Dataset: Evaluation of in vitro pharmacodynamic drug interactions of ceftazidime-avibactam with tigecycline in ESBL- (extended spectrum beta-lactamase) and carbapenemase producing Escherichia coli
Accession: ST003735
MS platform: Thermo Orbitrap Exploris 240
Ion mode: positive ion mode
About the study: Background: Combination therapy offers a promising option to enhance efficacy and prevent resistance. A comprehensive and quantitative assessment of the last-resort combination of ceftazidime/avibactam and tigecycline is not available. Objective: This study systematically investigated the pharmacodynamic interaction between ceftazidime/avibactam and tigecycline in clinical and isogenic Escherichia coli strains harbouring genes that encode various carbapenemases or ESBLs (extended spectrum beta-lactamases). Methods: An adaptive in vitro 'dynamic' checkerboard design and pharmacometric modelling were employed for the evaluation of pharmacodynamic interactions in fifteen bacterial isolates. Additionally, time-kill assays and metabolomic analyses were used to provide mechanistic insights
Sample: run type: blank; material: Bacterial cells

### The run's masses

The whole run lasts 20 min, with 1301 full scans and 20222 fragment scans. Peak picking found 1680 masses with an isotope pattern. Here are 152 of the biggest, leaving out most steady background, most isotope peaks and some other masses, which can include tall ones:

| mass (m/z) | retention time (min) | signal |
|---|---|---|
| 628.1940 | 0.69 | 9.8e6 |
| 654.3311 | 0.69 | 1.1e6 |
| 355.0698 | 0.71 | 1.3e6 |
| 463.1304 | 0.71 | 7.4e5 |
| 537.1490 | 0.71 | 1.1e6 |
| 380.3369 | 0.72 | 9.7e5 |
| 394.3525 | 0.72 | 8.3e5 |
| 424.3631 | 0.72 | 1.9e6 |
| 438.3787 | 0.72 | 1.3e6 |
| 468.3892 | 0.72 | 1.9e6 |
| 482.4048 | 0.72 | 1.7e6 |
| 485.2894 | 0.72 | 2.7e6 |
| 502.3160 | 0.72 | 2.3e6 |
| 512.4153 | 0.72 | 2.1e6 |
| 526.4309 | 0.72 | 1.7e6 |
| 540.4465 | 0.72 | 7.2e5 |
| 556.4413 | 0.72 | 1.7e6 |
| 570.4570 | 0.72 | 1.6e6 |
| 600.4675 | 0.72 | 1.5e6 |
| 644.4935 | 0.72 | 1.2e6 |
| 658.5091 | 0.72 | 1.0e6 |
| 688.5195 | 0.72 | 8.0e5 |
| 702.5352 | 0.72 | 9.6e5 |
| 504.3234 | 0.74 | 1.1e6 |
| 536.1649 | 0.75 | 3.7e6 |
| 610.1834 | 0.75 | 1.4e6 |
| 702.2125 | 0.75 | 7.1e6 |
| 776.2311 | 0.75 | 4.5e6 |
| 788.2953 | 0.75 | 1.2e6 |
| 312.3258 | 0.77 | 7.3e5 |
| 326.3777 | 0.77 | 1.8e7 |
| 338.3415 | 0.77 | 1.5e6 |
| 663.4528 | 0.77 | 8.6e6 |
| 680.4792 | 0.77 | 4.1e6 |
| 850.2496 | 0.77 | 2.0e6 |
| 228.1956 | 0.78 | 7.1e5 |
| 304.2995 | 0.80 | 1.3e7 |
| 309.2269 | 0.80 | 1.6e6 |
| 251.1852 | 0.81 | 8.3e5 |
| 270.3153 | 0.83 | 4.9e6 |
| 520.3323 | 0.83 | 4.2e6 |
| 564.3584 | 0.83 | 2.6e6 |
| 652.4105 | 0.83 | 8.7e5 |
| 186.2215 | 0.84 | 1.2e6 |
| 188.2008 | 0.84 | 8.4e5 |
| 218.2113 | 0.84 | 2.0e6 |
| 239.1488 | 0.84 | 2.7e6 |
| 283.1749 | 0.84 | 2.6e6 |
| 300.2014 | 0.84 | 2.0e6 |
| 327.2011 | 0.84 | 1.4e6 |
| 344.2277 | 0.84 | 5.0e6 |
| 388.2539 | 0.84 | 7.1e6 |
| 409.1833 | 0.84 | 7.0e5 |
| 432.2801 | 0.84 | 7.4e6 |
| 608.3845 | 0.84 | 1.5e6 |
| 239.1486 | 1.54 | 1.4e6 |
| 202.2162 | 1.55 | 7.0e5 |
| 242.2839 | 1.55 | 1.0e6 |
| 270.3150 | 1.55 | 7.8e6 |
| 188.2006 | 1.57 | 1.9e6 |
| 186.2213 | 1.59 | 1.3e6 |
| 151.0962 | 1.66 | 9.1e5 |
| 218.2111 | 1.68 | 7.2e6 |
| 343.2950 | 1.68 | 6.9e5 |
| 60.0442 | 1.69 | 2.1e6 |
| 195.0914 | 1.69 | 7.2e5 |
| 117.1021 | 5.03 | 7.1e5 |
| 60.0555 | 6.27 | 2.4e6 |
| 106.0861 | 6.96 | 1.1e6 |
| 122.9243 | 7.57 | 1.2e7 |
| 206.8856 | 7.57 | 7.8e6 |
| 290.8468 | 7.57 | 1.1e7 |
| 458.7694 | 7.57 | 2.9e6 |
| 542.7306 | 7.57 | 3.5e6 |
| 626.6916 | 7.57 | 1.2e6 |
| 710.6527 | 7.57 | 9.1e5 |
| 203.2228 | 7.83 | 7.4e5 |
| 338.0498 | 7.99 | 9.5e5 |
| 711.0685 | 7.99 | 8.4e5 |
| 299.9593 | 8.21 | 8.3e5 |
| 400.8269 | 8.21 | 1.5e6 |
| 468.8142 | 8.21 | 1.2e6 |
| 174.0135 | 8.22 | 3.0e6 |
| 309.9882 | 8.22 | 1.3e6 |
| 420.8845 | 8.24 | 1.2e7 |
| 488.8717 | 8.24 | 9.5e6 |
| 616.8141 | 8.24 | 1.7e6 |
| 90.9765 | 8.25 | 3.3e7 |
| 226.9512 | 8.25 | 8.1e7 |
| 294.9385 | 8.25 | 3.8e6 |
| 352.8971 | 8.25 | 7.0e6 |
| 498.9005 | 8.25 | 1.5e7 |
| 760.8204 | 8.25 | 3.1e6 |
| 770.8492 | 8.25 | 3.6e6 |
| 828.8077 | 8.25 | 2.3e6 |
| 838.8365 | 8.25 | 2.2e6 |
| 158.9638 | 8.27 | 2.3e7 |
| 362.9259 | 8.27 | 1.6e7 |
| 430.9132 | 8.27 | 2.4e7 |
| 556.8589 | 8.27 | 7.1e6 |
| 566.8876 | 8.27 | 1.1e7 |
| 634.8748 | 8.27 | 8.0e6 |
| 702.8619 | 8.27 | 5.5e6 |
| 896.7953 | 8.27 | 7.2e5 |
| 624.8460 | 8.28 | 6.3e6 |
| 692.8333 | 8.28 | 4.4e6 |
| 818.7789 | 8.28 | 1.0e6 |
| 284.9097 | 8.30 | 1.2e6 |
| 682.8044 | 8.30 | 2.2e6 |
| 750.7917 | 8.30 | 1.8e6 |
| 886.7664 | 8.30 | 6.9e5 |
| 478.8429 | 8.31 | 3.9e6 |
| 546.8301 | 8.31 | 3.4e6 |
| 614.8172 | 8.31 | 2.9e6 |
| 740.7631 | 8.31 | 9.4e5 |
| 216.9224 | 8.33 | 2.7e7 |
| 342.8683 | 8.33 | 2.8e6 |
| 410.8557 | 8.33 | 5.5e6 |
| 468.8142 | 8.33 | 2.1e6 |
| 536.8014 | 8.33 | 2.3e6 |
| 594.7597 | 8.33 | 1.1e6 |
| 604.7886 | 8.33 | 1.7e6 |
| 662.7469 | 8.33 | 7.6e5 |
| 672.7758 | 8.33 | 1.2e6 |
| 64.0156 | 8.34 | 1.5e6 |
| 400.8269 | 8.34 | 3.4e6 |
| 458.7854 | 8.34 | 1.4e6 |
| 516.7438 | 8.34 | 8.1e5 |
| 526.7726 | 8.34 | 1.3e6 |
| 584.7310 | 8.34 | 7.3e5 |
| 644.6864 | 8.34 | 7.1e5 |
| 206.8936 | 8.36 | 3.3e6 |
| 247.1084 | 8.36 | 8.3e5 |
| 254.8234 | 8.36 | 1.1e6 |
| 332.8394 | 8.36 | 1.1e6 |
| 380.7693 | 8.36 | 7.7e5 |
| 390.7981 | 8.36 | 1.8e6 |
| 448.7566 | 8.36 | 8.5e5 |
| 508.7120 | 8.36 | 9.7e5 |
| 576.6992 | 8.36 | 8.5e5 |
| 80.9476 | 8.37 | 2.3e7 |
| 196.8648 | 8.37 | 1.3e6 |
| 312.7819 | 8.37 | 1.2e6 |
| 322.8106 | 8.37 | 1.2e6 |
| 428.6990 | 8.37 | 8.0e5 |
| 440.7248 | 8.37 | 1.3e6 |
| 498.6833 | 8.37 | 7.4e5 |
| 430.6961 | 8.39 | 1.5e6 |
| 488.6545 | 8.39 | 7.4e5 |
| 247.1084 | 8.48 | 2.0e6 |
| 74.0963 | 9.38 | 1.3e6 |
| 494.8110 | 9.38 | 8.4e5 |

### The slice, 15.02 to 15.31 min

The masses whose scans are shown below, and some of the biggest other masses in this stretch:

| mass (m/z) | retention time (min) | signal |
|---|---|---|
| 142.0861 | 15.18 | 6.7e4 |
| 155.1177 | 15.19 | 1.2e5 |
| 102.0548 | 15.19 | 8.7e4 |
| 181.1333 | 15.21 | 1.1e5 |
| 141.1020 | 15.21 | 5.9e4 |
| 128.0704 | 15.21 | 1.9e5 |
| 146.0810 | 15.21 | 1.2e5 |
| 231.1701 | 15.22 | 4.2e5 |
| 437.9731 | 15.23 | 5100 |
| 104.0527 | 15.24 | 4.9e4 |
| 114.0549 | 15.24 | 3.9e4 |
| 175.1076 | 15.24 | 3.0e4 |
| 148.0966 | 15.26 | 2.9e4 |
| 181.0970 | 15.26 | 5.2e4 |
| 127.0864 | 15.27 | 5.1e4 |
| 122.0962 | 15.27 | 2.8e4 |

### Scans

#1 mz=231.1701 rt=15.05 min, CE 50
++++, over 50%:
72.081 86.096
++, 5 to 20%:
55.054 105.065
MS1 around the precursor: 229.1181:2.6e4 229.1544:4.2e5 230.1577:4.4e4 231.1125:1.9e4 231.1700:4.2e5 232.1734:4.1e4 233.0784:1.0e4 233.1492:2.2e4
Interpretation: Tentatively ValylIsoleucine, CCC(C)C(NC(=O)C(N)C(C)C)C(=O)O or a related isomer (C11H22N2O3, [M+H]+). Likely class: Carboxylic acids and derivatives.
Assigned peaks: 105.065 C3H9N2O2+; 86.096 C5H12N+; 72.081 C4H10N+; 55.054 C4H7+

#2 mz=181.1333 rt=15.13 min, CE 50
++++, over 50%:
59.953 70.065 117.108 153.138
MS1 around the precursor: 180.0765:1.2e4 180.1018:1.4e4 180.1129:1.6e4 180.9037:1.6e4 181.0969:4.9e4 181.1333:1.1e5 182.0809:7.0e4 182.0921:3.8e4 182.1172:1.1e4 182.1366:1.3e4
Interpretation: Ion formula C10H17N2O+; adduct and structure open.
Assigned peaks: 153.138 C9H17N2+ loss of CO; 70.065 C4H8N+
Ranked candidates for C10H16N2O [M+H]+: 0.28 Smipine, O=CN1CCCCC1C1=NCCC1; 0.27 2-(3,4-dihydro-2H-pyrrol-4-yl)piperidine-1-carbaldehyde, O=CN1CCCCC1C1C=NCC1; 0.45 none of these

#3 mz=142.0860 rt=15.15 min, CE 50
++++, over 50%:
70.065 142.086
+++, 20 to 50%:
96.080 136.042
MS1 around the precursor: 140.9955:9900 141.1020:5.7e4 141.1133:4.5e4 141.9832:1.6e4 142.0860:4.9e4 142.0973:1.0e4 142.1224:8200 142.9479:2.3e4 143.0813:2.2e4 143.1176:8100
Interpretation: Ion formula C7H12NO2+; adduct and structure open.
Assigned peaks: 142.086 C7H12NO2+ (precursor); 96.080 C6H10N+ loss of CH2O2; 70.065 C4H8N+ loss of C3H4O2

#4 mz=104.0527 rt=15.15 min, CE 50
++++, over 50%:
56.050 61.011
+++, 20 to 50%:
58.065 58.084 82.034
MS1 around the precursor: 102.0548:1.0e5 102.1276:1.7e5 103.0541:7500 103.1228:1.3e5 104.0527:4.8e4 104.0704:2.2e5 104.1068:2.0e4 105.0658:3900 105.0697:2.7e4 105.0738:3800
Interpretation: Ion formula C4H10NS+; adduct and structure open. Possibly formed in the source.
Assigned peaks: 61.011 C2H5S+ loss of C2H5N; 58.065 C3H8N+ loss of CH2S; 56.050 C3H6N+ loss of CH4S

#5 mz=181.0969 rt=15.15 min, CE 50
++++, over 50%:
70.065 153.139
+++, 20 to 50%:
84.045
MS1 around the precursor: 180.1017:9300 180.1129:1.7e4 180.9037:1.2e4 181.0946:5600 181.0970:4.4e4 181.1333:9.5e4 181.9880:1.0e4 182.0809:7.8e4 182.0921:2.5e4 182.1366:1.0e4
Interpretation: Ion formula C9H13N2O2+; adduct and structure open. The spectrum may be mixed.
Assigned peaks: 84.045 C4H6NO+ loss of C5H7NO; 70.065 C4H8N+
Ranked candidates: 0.07 CC=C1NC(=O)C2CCCN2C1=O as [M+H]+; 0.03 O=C(O)CCC1NC(=O)C2CCCN12 as [M+H-H2O]+ (in silico); 0.90 none of these

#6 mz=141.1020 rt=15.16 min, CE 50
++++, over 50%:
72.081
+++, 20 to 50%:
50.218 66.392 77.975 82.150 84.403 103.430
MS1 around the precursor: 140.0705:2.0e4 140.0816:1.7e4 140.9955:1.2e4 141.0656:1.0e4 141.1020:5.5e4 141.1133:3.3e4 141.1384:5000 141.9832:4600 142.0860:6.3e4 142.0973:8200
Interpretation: Ion formula C7H13N2O+; adduct and structure open. A better scan would help confirm this. Much of the strong signal is not assigned to this ion. The spectrum may be mixed.

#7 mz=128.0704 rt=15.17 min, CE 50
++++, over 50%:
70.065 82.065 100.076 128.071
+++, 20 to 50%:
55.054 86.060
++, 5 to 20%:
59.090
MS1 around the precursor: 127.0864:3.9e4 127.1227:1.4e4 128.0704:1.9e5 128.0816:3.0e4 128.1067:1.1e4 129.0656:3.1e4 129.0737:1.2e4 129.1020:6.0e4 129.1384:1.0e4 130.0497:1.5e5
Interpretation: Ion formula C6H10NO2+; adduct and structure open.
Assigned peaks: 128.071 C6H10NO2+ (precursor); 100.076 C5H10NO+ loss of CO; 86.060 C4H8NO+ loss of C2H2O; 82.065 C5H8N+ loss of CH2O2; 70.065 C4H8N+ loss of C2H2O2; 55.054 C4H7+ loss of C2H3NO2
Ranked candidates for C6H9NO2 [M+H]+: 0.21 5,6,7,7a-tetrahydro-3H-pyrrolo[1,2-c][1,3]oxazol-1-one, O=C1OCN2CCCC12; 0.79 none of these

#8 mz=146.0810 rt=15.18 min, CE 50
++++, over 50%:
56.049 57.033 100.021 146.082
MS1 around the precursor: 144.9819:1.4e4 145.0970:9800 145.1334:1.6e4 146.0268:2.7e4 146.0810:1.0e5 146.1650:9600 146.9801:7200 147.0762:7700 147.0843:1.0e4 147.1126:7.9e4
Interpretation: Ion formula C6H12NO3+; adduct and structure open.
Assigned peaks: 146.082 C6H12NO3+ (precursor); 57.033 C3H5O+ loss of C3H7NO2; 56.049 C3H6N+ loss of C3H6O3

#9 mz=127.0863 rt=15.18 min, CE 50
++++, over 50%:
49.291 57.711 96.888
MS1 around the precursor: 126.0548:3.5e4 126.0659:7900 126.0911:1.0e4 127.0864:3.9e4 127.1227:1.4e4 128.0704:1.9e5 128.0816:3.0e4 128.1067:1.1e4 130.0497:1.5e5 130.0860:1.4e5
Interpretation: Ion formula probably C6H11N2O+. This ion alone may not settle the call. Much of the strong signal is not assigned to this ion.

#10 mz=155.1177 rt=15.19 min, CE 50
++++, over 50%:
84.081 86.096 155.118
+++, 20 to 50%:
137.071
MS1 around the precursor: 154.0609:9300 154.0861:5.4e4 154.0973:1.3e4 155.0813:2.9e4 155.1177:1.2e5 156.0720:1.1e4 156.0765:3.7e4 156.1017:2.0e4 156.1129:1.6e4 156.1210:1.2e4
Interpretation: Ion formula C8H15N2O+; adduct and structure open.
Assigned peaks: 155.118 C8H15N2O+ (precursor); 86.096 C5H12N+ loss of C3H3NO; 84.081 C5H10N+ loss of C3H5NO

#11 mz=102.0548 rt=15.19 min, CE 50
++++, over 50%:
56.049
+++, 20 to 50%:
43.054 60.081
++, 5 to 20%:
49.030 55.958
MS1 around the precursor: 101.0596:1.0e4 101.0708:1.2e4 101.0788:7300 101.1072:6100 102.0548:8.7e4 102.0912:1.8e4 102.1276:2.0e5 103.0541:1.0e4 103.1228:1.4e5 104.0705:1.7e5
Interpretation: Ion formula C4H8NO2+; adduct and structure open. Likely class: Carboxylic acids and derivatives. Possibly formed in the source.
Assigned peaks: 56.049 C3H6N+ loss of CH2O2; 43.054 C3H7+ loss of CHNO2

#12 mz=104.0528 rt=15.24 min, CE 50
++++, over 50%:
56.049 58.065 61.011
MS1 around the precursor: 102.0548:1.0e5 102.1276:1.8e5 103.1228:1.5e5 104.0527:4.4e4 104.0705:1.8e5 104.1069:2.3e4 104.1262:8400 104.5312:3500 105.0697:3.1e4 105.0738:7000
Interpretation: Ion formula C4H10NS+; adduct and structure open. Possibly formed in the source.
Assigned peaks: 61.011 C2H5S+ loss of C2H5N; 58.065 C3H8N+ loss of CH2S; 56.049 C3H6N+ loss of CH4S

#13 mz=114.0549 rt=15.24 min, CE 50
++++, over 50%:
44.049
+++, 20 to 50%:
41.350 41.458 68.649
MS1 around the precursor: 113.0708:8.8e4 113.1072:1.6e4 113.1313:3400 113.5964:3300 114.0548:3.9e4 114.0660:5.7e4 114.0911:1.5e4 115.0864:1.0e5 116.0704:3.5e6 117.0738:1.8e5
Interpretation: Ion formula C5H8NO2+; adduct and structure open. This ion alone may not settle the call. The spectrum may be mixed.

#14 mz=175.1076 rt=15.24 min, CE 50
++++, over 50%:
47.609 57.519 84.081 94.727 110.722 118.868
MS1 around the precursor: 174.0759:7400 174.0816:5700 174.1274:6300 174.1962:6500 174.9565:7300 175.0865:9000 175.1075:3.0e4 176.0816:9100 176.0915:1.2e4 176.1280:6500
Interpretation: Ion formula C7H15N2O3+; adduct and structure open. A better scan would help confirm this. Much of the strong signal is not assigned to this ion. The spectrum may be mixed.

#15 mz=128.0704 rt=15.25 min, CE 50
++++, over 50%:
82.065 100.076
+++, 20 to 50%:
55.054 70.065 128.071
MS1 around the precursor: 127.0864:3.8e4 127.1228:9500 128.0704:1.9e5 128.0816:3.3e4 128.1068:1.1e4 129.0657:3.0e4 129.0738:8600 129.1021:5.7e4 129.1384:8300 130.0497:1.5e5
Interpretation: Ion formula C6H10NO2+; adduct and structure open.
Assigned peaks: 128.071 C6H10NO2+ (precursor); 100.076 C5H10NO+ loss of CO; 82.065 C5H8N+ loss of CH2O2; 70.065 C4H8N+ loss of C2H2O2; 55.054 C4H7+ loss of C2H3NO2
Ranked candidates: 0.31 O=C(O)C1=NCCCC1 as [M+H]+; 0.07 Isoguvacine, O=C(O)C1=CCNCC1 as [M+H]+; 0.04 O=C(O)C1CCC(O)CN1 as [M+H-H2O]+; 0.04 4-Methylene-proline, C=C1CNC(C(=O)O)C1 as [M+H]+; 0.54 none of these

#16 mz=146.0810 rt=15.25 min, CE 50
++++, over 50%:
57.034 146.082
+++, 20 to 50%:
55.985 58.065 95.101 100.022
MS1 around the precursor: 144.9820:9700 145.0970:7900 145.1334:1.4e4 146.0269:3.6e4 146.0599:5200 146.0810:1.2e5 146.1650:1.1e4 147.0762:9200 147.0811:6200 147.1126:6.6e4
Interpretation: Ion formula C6H12NO3+; adduct and structure open.
Assigned peaks: 146.082 C6H12NO3+ (precursor); 58.065 C3H8N+ loss of C3H4O3; 57.034 C3H5O+ loss of C3H7NO2

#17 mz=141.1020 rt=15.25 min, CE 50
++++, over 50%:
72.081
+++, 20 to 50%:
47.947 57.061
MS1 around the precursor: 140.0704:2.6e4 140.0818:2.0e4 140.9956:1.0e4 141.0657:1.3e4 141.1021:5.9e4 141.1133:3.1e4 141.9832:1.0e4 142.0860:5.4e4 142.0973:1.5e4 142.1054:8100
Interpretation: Ion formula C7H13N2O+; adduct and structure open.
Assigned peaks: 72.081 C4H10N+ loss of C3H3NO

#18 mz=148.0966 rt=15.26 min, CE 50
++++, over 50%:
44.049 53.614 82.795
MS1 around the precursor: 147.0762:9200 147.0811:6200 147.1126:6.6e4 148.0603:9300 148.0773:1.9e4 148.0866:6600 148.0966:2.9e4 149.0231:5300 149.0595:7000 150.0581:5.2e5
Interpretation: Ion formula probably C6H14NO3+. This ion alone may not settle the call. Much of the strong signal is not assigned to this ion. The spectrum may be mixed.

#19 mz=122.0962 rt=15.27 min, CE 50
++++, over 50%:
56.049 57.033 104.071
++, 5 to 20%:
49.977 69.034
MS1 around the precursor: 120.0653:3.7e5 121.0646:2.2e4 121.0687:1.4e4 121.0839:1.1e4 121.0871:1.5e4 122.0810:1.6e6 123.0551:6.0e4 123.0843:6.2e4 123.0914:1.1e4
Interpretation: Ion formula C8H12N+; adduct and structure open. The spectrum may be mixed.

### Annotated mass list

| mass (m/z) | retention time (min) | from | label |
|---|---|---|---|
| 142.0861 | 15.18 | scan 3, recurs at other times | C7H12NO2+ (perhaps background, or a peak's tail) |
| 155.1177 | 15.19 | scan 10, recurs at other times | C8H15N2O+ (perhaps background, or a peak's tail) |
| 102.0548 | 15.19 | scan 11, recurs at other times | C4H8NO2+ (perhaps background, or a peak's tail) |
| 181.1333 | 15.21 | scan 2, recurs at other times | C10H17N2O+ (perhaps background, or a peak's tail) |
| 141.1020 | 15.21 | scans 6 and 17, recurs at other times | probably C7H13N2O+ (the spectrum may be mixed) (perhaps background, or a peak's tail) |
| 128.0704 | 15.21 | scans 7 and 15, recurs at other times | C6H10NO2+ (perhaps background, or a peak's tail) |
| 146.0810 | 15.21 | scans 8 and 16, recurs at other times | C6H12NO3+ (perhaps background, or a peak's tail) |
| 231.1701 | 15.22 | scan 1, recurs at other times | tentatively ValylIsoleucine or an isomer, C11H22N2O3 [M+H]+ (perhaps background, or a peak's tail) |
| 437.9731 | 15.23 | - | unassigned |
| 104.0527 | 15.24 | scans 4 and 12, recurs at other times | C4H10NS+ (perhaps background, or a peak's tail) |
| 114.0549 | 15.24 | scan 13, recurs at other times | probably C5H8NO2+ (the spectrum may be mixed) (perhaps background, or a peak's tail) |
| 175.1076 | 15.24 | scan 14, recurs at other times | probably C7H15N2O3+ (the spectrum may be mixed) (perhaps background, or a peak's tail) |
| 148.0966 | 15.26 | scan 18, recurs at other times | tentatively C6H14NO3+ (the spectrum may be mixed) (perhaps background, or a peak's tail) |
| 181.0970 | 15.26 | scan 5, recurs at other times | C9H13N2O2+ (the spectrum may be mixed) (perhaps background, or a peak's tail) |
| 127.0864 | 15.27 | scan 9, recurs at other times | tentatively C6H11N2O+ (the spectrum may be mixed) (perhaps background, or a peak's tail) |
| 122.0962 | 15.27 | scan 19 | probably C8H12N+ (the spectrum may be mixed) |